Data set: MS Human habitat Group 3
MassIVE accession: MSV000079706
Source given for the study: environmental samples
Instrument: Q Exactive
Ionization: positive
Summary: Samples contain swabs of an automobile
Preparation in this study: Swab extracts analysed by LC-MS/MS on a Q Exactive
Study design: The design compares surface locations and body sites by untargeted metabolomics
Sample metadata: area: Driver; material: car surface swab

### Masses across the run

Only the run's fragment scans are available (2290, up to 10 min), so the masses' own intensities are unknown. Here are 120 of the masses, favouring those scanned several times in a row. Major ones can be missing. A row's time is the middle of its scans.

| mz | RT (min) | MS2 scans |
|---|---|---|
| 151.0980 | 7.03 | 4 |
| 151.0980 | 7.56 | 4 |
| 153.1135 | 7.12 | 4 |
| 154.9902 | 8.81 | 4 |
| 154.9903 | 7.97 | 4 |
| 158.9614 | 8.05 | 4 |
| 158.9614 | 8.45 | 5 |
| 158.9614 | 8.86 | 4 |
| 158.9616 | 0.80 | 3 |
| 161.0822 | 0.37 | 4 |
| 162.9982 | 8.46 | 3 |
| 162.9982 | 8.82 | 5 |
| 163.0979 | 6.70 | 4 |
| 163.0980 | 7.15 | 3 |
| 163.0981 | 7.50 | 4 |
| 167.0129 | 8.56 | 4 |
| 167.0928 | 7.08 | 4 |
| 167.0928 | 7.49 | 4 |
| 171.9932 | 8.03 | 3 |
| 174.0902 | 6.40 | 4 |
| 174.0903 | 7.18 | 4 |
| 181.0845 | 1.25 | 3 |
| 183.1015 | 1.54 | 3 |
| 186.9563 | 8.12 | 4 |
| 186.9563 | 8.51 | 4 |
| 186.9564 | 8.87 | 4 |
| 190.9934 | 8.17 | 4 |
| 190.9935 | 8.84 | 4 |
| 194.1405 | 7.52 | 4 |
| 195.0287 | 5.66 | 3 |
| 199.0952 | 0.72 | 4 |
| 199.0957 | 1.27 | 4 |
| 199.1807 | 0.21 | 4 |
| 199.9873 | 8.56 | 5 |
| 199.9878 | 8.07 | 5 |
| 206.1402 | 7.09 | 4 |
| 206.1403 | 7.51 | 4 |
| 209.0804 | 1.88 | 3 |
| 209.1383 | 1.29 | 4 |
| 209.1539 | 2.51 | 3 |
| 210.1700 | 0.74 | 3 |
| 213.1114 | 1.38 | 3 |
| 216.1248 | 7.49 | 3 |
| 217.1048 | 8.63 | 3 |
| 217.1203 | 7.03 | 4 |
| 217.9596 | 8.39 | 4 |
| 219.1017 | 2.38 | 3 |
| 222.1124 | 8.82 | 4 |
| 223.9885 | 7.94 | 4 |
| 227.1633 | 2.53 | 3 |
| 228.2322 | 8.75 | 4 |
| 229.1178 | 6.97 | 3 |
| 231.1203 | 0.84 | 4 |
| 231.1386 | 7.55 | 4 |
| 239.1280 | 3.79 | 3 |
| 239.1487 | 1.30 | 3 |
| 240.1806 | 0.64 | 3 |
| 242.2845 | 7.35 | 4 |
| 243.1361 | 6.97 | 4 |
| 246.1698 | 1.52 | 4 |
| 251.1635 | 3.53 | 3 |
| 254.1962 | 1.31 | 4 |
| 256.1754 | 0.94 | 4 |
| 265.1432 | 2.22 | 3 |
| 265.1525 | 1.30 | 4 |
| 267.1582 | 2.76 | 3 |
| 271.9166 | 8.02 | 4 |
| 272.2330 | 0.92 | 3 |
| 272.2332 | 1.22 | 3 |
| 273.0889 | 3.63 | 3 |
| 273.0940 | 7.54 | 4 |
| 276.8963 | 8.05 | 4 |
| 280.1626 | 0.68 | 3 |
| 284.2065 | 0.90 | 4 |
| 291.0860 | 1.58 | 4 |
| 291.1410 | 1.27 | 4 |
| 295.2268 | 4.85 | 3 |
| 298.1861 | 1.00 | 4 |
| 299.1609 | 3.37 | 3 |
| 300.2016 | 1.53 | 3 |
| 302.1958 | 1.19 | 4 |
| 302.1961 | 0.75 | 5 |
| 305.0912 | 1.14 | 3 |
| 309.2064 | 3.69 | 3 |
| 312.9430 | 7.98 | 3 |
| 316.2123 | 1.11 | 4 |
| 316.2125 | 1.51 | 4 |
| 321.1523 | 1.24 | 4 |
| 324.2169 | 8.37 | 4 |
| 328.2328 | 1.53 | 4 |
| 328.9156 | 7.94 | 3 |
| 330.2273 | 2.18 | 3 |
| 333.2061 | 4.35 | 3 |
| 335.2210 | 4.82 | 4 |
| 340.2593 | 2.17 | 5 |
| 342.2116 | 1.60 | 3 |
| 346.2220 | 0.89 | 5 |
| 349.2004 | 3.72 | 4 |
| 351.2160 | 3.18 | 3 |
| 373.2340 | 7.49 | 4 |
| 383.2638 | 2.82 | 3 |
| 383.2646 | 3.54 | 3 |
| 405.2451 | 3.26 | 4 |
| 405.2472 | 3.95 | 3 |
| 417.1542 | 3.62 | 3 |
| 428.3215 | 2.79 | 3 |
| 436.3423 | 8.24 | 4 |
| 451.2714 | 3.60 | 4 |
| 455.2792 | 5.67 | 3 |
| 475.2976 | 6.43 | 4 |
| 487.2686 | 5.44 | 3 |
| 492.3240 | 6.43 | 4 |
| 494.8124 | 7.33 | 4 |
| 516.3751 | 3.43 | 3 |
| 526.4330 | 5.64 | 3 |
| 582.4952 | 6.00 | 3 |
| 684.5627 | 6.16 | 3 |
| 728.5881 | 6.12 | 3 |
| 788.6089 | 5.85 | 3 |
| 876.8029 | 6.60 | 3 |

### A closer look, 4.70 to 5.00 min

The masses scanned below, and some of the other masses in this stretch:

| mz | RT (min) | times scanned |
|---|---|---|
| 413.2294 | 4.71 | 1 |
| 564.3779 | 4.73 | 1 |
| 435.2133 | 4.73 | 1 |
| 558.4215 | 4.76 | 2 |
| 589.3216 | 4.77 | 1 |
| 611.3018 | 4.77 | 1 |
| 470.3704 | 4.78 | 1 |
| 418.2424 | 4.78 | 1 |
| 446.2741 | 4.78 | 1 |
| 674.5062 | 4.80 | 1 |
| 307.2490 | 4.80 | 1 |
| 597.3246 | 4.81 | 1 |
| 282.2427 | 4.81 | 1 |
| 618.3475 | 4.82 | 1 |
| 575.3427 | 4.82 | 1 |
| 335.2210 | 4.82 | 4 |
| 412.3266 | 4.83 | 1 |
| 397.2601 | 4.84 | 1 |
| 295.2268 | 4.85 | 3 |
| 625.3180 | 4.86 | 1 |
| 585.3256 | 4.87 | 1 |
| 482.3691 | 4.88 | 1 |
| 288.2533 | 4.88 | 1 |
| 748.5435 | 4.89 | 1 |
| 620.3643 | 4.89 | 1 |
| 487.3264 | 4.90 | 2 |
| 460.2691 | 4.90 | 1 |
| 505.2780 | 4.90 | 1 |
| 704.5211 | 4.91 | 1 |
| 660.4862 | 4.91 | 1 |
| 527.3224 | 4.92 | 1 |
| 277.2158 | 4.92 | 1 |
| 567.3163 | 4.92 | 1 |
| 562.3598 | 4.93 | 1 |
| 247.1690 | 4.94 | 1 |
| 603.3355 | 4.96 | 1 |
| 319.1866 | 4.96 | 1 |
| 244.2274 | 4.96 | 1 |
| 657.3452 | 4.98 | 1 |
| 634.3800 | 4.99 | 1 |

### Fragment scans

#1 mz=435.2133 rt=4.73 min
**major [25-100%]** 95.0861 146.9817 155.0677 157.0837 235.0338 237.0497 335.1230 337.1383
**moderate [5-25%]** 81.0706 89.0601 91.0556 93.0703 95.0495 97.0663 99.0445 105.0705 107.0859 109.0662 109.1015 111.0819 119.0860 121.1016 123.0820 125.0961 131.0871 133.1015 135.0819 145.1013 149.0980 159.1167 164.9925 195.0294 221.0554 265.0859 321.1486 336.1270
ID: Fragments with one fitting formula: 159.1167 C12H15+, 145.1013 C11H13+, 125.0961 C8H13O+, 121.1016 C9H13+, 119.0860 C9H11+, 109.1015 C8H13+, 107.0859 C8H11+, 105.0705 C8H9+, 99.0445 C5H7O2+, 95.0861 C7H11+, 95.0495 C6H7O+, 93.0703 C7H9+, 89.0601 C4H9O2+, 81.0706 C6H9+. No confident formula. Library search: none.

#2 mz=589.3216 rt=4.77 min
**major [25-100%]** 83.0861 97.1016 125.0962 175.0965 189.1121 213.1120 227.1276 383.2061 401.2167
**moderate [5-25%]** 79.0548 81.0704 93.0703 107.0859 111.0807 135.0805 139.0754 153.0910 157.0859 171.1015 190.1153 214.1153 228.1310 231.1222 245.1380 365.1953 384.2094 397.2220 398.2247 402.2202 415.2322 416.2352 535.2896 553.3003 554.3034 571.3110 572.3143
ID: Ion formula probably C29H49O12+.
Peaks: m/z 571.3110 C29H47O11+ (loss of H2O); m/z 553.3003 C29H45O10+ (loss of 2 H2O); m/z 535.2896 C29H43O9+ (loss of 3 H2O); m/z 415.2322 C21H35O8+ (loss of C8H14O4); m/z 401.2167 C20H33O8+ (loss of C9H16O4); m/z 397.2220 C21H33O7+ (loss of C8H16O5); m/z 383.2061 C20H31O7+; m/z 365.1953 C20H29O6+; m/z 245.1380 C12H21O5+; m/z 231.1222 C11H19O5+; m/z 227.1276 C12H19O4+; m/z 213.1120 C11H17O4+; m/z 189.1121 C9H17O4+; m/z 175.0965 C8H15O4+; m/z 171.1015 C9H15O3+; m/z 157.0859 C8H13O3+; m/z 153.0910 C9H13O2+; m/z 139.0754 C8H11O2+; m/z 135.0805 C9H11O+; m/z 125.0962 C8H13O+; m/z 111.0807 C7H11O+; m/z 107.0859 C8H11+; m/z 97.1016 C7H13+; m/z 93.0703 C7H9+; m/z 83.0861 C6H11+; m/z 81.0704 C6H9+; m/z 79.0548 C6H7+

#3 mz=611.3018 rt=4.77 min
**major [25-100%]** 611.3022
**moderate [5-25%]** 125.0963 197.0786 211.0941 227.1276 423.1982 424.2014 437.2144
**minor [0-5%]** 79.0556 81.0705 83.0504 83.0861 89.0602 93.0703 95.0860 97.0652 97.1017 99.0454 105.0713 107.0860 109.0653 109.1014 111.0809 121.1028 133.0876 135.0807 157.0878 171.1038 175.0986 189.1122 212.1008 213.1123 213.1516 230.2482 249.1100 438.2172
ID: Ion formula probably C29H48NaO12+.
Peaks: m/z 611.3022 C29H48NaO12+ (precursor); m/z 437.2144 C21H34NaO8+ (loss of C8H14O4); m/z 423.1982 C20H32NaO8+ (loss of C9H16O4); m/z 249.1100 C12H18NaO4+; m/z 227.1276 C12H19O4+; m/z 213.1123 C11H17O4+; m/z 211.0941 C9H16NaO4+; m/z 197.0786 C8H14NaO4+; m/z 189.1122 C9H17O4+; m/z 135.0807 C9H11O+; m/z 125.0963 C8H13O+; m/z 111.0809 C7H11O+; m/z 109.1014 C8H13+; m/z 109.0653 C7H9O+; m/z 107.0860 C8H11+; m/z 97.1017 C7H13+; m/z 97.0652 C6H9O+; m/z 95.0860 C7H11+; m/z 93.0703 C7H9+; m/z 89.0602 C4H9O2+; m/z 83.0861 C6H11+; m/z 81.0705 C6H9+

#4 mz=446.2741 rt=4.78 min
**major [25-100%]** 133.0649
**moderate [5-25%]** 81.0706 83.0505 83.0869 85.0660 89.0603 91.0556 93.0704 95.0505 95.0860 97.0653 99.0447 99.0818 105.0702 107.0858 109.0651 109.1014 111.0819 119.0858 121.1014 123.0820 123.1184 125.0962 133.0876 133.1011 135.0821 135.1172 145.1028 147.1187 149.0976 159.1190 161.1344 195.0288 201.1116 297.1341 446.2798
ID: Ion C22H40NO8+, likely [M+NH4]+ of C22H36O8; structure open. A better scan would help confirm this.
Peaks: m/z 446.2798 C22H40NO8+ (precursor); m/z 201.1116 C10H17O4+; m/z 195.0288 C9H7O5+; m/z 135.1172 C10H15+; m/z 133.0649 C9H9O+; m/z 125.0962 C8H13O+; m/z 121.1014 C9H13+; m/z 119.0858 C9H11+; m/z 109.1014 C8H13+; m/z 109.0651 C7H9O+; m/z 107.0858 C8H11+; m/z 105.0702 C8H9+; m/z 99.0447 C5H7O2+; m/z 97.0653 C6H9O+; m/z 95.0860 C7H11+; m/z 93.0704 C7H9+; m/z 89.0603 C4H9O2+; m/z 81.0706 C6H9+

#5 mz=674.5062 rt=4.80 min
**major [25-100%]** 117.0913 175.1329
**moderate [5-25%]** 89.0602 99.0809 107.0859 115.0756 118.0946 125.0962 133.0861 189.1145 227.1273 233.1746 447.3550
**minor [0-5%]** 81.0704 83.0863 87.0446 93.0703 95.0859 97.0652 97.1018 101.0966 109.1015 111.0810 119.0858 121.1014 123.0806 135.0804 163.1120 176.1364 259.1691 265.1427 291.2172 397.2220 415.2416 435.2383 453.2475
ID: Tentatively PPG (11), CC(O)COC(C)COC(C)COC(C)COC(C)COC(C)COC(C)COC(C)COC(C)COC(C)COC(C)CO (C33H68O12, [M+NH4]+). Class: Organooxygen compounds. A better scan would help confirm this.
Peaks: m/z 259.1691 C17H23O2+; m/z 233.1746 C12H25O4+; m/z 227.1273 C12H19O4+; m/z 175.1329 C9H19O3+; m/z 163.1120 C11H15O+; m/z 125.0962 C8H13O+; m/z 121.1014 C9H13+; m/z 117.0913 C6H13O2+; m/z 115.0756 C6H11O2+; m/z 107.0859 C8H11+; m/z 101.0966 C6H13O+; m/z 99.0809 C6H11O+; m/z 97.1018 C7H13+; m/z 95.0859 C7H11+; m/z 89.0602 C4H9O2+; m/z 81.0704 C6H9+
Chance of each structure for C33H68O12 [M+NH4]+: PPG (11), CC(O)COC(C)COC(C)COC(C)COC(C)COC(C)COC(C)COC(C)COC(C)COC(C)COC(C)CO, p=0.63; not listed, p=0.37

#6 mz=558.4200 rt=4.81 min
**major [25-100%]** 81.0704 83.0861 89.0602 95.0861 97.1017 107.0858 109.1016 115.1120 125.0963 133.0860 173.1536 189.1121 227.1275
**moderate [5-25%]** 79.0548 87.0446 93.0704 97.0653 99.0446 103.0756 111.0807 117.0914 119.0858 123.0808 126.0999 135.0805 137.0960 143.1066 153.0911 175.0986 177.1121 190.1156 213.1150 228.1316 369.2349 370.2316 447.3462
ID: Ion formula probably C27H60NO10+. A better scan would help confirm this.
Peaks: m/z 227.1275 C12H19O4+; m/z 213.1150 C14H15NO+•; m/z 189.1121 C9H17O4+; m/z 177.1121 C8H17O4+; m/z 175.0986 C11H13NO+•; m/z 173.1536 C10H21O2+; m/z 153.0911 C9H13O2+; m/z 143.1066 C8H15O2+; m/z 137.0960 C9H13O+; m/z 135.0805 C9H11O+; m/z 125.0963 C8H13O+; m/z 123.0808 C8H11O+; m/z 119.0858 C9H11+; m/z 117.0914 C6H13O2+; m/z 115.1120 C7H15O+; m/z 111.0807 C7H11O+; m/z 109.1016 C8H13+; m/z 107.0858 C8H11+; m/z 103.0756 C5H11O2+; m/z 99.0446 C5H7O2+; m/z 97.1017 C7H13+; m/z 97.0653 C6H9O+; m/z 95.0861 C7H11+; m/z 93.0704 C7H9+; m/z 89.0602 C4H9O2+; m/z 87.0446 C4H7O2+; m/z 83.0861 C6H11+; m/z 81.0704 C6H9+; m/z 79.0548 C6H7+

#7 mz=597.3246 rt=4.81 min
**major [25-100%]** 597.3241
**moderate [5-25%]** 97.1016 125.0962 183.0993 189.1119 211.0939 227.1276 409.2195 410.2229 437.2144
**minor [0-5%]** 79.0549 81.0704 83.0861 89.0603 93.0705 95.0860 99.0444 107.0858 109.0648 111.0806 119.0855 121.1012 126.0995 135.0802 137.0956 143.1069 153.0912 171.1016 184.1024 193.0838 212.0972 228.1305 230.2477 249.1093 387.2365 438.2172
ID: Ion formula probably C29H50NaO11+.
Peaks: m/z 597.3241 C29H50NaO11+ (precursor); m/z 437.2144 C21H34NaO8+ (loss of C8H16O3); m/z 409.2195 C20H34NaO7+ (loss of C9H16O4); m/z 249.1093 C12H18NaO4+; m/z 227.1276 C12H19O4+; m/z 211.0939 C9H16NaO4+; m/z 193.0838 C9H14NaO3+; m/z 189.1119 C9H17O4+; m/z 183.0993 C8H16NaO3+; m/z 171.1016 C9H15O3+; m/z 135.0802 C9H11O+; m/z 125.0962 C8H13O+; m/z 111.0806 C7H11O+; m/z 107.0858 C8H11+; m/z 99.0444 C5H7O2+; m/z 97.1016 C7H13+; m/z 95.0860 C7H11+; m/z 93.0705 C7H9+; m/z 83.0861 C6H11+; m/z 81.0704 C6H9+; m/z 79.0549 C6H7+

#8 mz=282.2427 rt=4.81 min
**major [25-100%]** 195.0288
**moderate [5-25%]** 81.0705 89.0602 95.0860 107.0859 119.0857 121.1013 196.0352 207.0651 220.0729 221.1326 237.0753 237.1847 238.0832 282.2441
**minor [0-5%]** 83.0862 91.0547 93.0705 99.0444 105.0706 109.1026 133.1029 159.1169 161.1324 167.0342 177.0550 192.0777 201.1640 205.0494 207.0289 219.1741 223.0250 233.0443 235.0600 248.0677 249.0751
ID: Ion formula probably C17H32NO2+. Some main peaks are unassigned, so the spectrum may be mixed.

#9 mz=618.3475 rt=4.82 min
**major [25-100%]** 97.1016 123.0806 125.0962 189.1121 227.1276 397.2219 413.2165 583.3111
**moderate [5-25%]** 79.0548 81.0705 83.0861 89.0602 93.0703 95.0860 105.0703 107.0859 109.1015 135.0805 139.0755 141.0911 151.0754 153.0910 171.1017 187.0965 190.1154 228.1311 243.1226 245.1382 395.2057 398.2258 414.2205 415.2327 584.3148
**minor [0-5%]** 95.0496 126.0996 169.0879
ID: Ion formula probably C30H52NO12+. Another ion of the same compound would help confirm this.
Peaks: m/z 583.3111 C30H47O11+ (loss of H2O + NH3); m/z 415.2327 C21H35O8+; m/z 413.2165 C21H33O8+; m/z 397.2219 C21H33O7+; m/z 395.2057 C21H31O7+; m/z 245.1382 C12H21O5+; m/z 243.1226 C12H19O5+; m/z 227.1276 C12H19O4+; m/z 189.1121 C9H17O4+; m/z 187.0965 C9H15O4+; m/z 171.1017 C9H15O3+; m/z 153.0910 C9H13O2+; m/z 151.0754 C9H11O2+; m/z 141.0911 C8H13O2+; m/z 139.0755 C8H11O2+; m/z 135.0805 C9H11O+; m/z 125.0962 C8H13O+; m/z 123.0806 C8H11O+; m/z 109.1015 C8H13+; m/z 107.0859 C8H11+; m/z 105.0703 C8H9+; m/z 97.1016 C7H13+; m/z 95.0860 C7H11+; m/z 95.0496 C6H7O+; m/z 93.0703 C7H9+; m/z 89.0602 C4H9O2+; m/z 83.0861 C6H11+; m/z 81.0705 C6H9+; m/z 79.0548 C6H7+

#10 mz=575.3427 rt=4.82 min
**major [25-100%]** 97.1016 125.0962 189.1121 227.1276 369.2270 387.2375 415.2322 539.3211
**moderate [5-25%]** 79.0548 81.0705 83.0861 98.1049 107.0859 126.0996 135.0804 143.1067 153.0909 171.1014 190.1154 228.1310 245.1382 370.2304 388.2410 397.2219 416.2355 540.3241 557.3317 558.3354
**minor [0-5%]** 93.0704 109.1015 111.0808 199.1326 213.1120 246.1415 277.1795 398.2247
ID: Ion formula probably C29H51O11+.
Peaks: m/z 557.3317 C29H49O10+ (loss of H2O); m/z 539.3211 C29H47O9+ (loss of 2 H2O); m/z 415.2322 C21H35O8+ (loss of C8H16O3); m/z 397.2219 C21H33O7+ (loss of C8H18O4); m/z 387.2375 C20H35O7+ (loss of C9H16O4); m/z 369.2270 C20H33O6+; m/z 245.1382 C12H21O5+; m/z 227.1276 C12H19O4+; m/z 189.1121 C9H17O4+; m/z 171.1014 C9H15O3+; m/z 153.0909 C9H13O2+; m/z 143.1067 C8H15O2+; m/z 135.0804 C9H11O+; m/z 125.0962 C8H13O+; m/z 109.1015 C8H13+; m/z 107.0859 C8H11+; m/z 97.1016 C7H13+; m/z 93.0704 C7H9+; m/z 83.0861 C6H11+; m/z 81.0705 C6H9+; m/z 79.0548 C6H7+

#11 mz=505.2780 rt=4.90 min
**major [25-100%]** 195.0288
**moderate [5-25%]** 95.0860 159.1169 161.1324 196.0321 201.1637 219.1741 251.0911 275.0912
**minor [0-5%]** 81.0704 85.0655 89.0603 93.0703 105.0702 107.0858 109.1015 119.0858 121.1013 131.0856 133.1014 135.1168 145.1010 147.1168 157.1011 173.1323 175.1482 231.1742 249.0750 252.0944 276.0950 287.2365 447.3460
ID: Ion formula probably C28H41O8+.
Peaks: m/z 275.0912 C15H15O5+; m/z 251.0911 C13H15O5+; m/z 219.1741 C15H23O+; m/z 201.1637 C15H21+; m/z 195.0288 C9H7O5+; m/z 161.1324 C12H17+; m/z 159.1169 C12H15+; m/z 131.0856 C10H11+; m/z 109.1015 C8H13+; m/z 107.0858 C8H11+; m/z 95.0860 C7H11+

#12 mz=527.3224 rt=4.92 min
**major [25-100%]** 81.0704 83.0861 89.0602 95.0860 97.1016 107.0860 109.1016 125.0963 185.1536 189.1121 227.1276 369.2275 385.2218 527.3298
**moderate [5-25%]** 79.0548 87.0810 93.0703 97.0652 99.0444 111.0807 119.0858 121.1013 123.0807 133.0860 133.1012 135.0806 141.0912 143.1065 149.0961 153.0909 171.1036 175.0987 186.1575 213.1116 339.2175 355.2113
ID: Tentative formulas, best first: C28H47O9+, score 0.55. Assuming C28H47O9+: assigned product ions: 385.2218 C20H33O7+, 369.2275 C20H33O6+, 355.2113 C19H31O6+, 339.2175 C19H31O5+, 227.1276 C12H19O4+, 213.1116 C11H17O4+, 189.1121 C9H17O4+, 185.1536 C11H21O2+, 153.0909 C9H13O2+, 149.0961 C10H13O+, 143.1065 C8H15O2+, 141.0912 C8H13O2+, 135.0806 C9H11O+, 125.0963 C8H13O+, 123.0807 C8H11O+, 121.1013 C9H13+, 119.0858 C9H11+, 111.0807 C7H11O+, 109.1016 C8H13+, 107.0860 C8H11+, 99.0444 C5H7O2+, 97.1016 C7H13+, 97.0652 C6H9O+, 95.0860 C7H11+, 93.0703 C7H9+, 89.0602 C4H9O2+, 87.0810 C5H11O+, 83.0861 C6H11+, 81.0704 C6H9+, 79.0548 C6H7+. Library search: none.

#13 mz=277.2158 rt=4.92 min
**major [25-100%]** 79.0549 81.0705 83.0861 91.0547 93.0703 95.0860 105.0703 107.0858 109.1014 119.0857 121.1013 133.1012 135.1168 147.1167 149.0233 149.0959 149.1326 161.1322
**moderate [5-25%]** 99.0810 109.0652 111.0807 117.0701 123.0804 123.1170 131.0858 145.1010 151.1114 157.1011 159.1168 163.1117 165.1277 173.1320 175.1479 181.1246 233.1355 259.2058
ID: Neutral losses: H2O to 259.2058. Fragments with one fitting formula: 173.1320 C13H17+, 165.1277 C11H17O+, 163.1117 C11H15O+, 161.1322 C12H17+, 159.1168 C12H15+, 149.1326 C11H17+, 147.1167 C11H15+, 145.1010 C11H13+, 135.1168 C10H15+, 131.0858 C10H11+, 123.1170 C9H15+, 123.0804 C8H11O+, 121.1013 C9H13+, 119.0857 C9H11+, 117.0701 C9H9+, 111.0807 C7H11O+, 109.1014 C8H13+, 109.0652 C7H9O+, 107.0858 C8H11+, 105.0703 C8H9+, 99.0810 C6H11O+, 95.0860 C7H11+, 93.0703 C7H9+, 91.0547 C7H7+, 83.0861 C6H11+, 81.0705 C6H9+, 79.0549 C6H7+. No confident formula. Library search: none.

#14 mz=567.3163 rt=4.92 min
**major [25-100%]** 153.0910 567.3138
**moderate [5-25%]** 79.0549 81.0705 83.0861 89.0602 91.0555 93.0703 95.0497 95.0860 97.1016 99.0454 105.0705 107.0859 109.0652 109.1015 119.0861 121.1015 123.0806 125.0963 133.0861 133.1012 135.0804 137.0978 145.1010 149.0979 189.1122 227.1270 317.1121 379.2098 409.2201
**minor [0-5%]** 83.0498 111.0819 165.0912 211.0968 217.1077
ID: Ion C28H48NaO10+, likely [M+Na]+ of C28H48O10; structure open. Another ion of the same compound would help confirm this.
Peaks: m/z 567.3138 C28H48NaO10+ (precursor); m/z 409.2201 C20H34NaO7+ (loss of C8H14O3); m/z 379.2098 C19H32NaO6+ (loss of C9H16O4); m/z 227.1270 C12H19O4+; m/z 217.1077 C10H17O5+; m/z 211.0968 C11H15O4+; m/z 189.1122 C9H17O4+; m/z 165.0912 C10H13O2+; m/z 153.0910 C9H13O2+; m/z 145.1010 C11H13+; m/z 135.0804 C9H11O+; m/z 125.0963 C8H13O+; m/z 123.0806 C8H11O+; m/z 121.1015 C9H13+; m/z 119.0861 C9H11+; m/z 109.1015 C8H13+; m/z 109.0652 C7H9O+; m/z 107.0859 C8H11+; m/z 105.0705 C8H9+; m/z 97.1016 C7H13+; m/z 95.0860 C7H11+; m/z 95.0497 C6H7O+; m/z 93.0703 C7H9+; m/z 89.0602 C4H9O2+; m/z 83.0861 C6H11+; m/z 83.0498 C5H7O+; m/z 81.0705 C6H9+; m/z 79.0549 C6H7+

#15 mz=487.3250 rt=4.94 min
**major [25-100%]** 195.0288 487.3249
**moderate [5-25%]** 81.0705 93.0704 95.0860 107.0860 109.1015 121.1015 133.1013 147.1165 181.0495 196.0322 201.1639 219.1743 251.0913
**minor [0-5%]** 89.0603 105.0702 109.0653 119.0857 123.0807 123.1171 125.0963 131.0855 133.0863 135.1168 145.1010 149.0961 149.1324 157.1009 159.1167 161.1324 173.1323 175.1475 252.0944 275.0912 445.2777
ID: Ion formula probably C24H48NaO8+. Another ion of the same compound would help confirm this.

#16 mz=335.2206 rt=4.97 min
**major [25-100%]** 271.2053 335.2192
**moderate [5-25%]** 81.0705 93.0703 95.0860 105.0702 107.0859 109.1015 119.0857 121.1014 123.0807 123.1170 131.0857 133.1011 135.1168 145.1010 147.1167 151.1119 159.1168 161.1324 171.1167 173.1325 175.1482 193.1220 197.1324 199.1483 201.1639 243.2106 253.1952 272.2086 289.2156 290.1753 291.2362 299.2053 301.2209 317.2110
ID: C20H30O4, [M+H]+: C=CC1(C)CC(O)C2(CCC3C(C)(C(=O)O)CCCC3(C)C2=O)C1 or an isomer (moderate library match).
Peaks: m/z 335.2192 C20H31O4+ (precursor); m/z 317.2110 C20H29O3+ (loss of H2O); m/z 289.2156 C19H29O2+ (loss of CH2O2); m/z 271.2053 C19H27O+ (loss of CH2O2 + H2O); m/z 253.1952 C19H25+; m/z 243.2106 C18H27+ (loss of C2H4O4); m/z 201.1639 C15H21+ (loss of C5H10O4); m/z 193.1220 C12H17O2+ (loss of C8H14O2); m/z 173.1325 C13H17+ (loss of C7H14O4); m/z 171.1167 C13H15+ (loss of C7H16O4); m/z 161.1324 C12H17+ (loss of C8H14O4); m/z 159.1168 C12H15+ (loss of C8H16O4); m/z 151.1119 C10H15O+ (loss of C10H16O3); m/z 147.1167 C11H15+ (loss of C9H16O4); m/z 145.1010 C11H13+ (loss of C9H18O4); m/z 135.1168 C10H15+; m/z 131.0857 C10H11+; m/z 123.1170 C9H15+; m/z 123.0807 C8H11O+; m/z 121.1014 C9H13+; m/z 119.0857 C9H11+; m/z 109.1015 C8H13+; m/z 107.0859 C8H11+; m/z 105.0702 C8H9+

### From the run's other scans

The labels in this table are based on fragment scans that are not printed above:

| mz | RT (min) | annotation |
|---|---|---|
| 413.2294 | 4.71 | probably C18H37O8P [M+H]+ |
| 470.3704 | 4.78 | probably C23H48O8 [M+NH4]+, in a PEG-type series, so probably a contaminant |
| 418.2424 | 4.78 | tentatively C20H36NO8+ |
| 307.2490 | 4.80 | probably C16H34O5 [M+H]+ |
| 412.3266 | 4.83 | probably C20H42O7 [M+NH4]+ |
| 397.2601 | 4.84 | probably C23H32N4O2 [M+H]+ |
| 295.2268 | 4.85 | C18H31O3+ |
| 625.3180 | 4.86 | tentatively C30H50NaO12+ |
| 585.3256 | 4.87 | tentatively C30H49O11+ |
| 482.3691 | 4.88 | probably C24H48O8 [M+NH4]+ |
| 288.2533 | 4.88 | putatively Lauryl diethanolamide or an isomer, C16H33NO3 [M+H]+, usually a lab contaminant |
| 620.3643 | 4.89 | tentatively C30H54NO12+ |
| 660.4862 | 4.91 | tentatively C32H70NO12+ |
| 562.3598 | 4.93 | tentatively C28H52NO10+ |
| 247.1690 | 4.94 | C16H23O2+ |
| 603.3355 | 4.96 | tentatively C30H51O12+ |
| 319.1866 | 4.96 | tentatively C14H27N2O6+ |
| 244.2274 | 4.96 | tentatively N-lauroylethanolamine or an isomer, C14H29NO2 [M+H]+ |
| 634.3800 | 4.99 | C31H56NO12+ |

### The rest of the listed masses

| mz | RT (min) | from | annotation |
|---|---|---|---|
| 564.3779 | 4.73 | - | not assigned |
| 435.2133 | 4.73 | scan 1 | not assigned |
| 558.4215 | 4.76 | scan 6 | tentatively C27H60NO10+, in a PEG-type series, so probably a contaminant |
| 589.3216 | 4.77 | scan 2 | tentatively C29H49O12+ |
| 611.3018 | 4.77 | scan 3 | tentatively C29H48NaO12+ |
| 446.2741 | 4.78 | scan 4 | probably C22H36O8 [M+NH4]+ |
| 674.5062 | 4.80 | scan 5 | tentatively PPG (11), C33H68O12 [M+NH4]+, usually a lab contaminant |
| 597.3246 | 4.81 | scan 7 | tentatively C29H50NaO11+ |
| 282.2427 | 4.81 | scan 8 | tentatively C17H32NO2+ (the spectrum may be mixed) |
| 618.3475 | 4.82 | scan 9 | tentatively C30H52NO12+ |
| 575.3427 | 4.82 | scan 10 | tentatively C29H51O11+ |
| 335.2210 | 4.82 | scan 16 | tentatively C=CC1(C)CC(O)C2(CCC3C(C)(C(=O)O)CCCC3(C)C2=O)C1 or an isomer, C20H30O4 [M+H]+ |
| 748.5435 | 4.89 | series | probably a PEG-type polymer or detergent, in a series with steps of C2H4O |
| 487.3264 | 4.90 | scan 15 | tentatively C24H48NaO8+ |
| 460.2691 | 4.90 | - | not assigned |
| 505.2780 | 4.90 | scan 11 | tentatively C28H41O8+ |
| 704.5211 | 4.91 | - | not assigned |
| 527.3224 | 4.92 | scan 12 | not assigned |
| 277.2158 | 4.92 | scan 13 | not assigned |
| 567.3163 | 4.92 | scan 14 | probably C28H48O10 [M+Na]+ |
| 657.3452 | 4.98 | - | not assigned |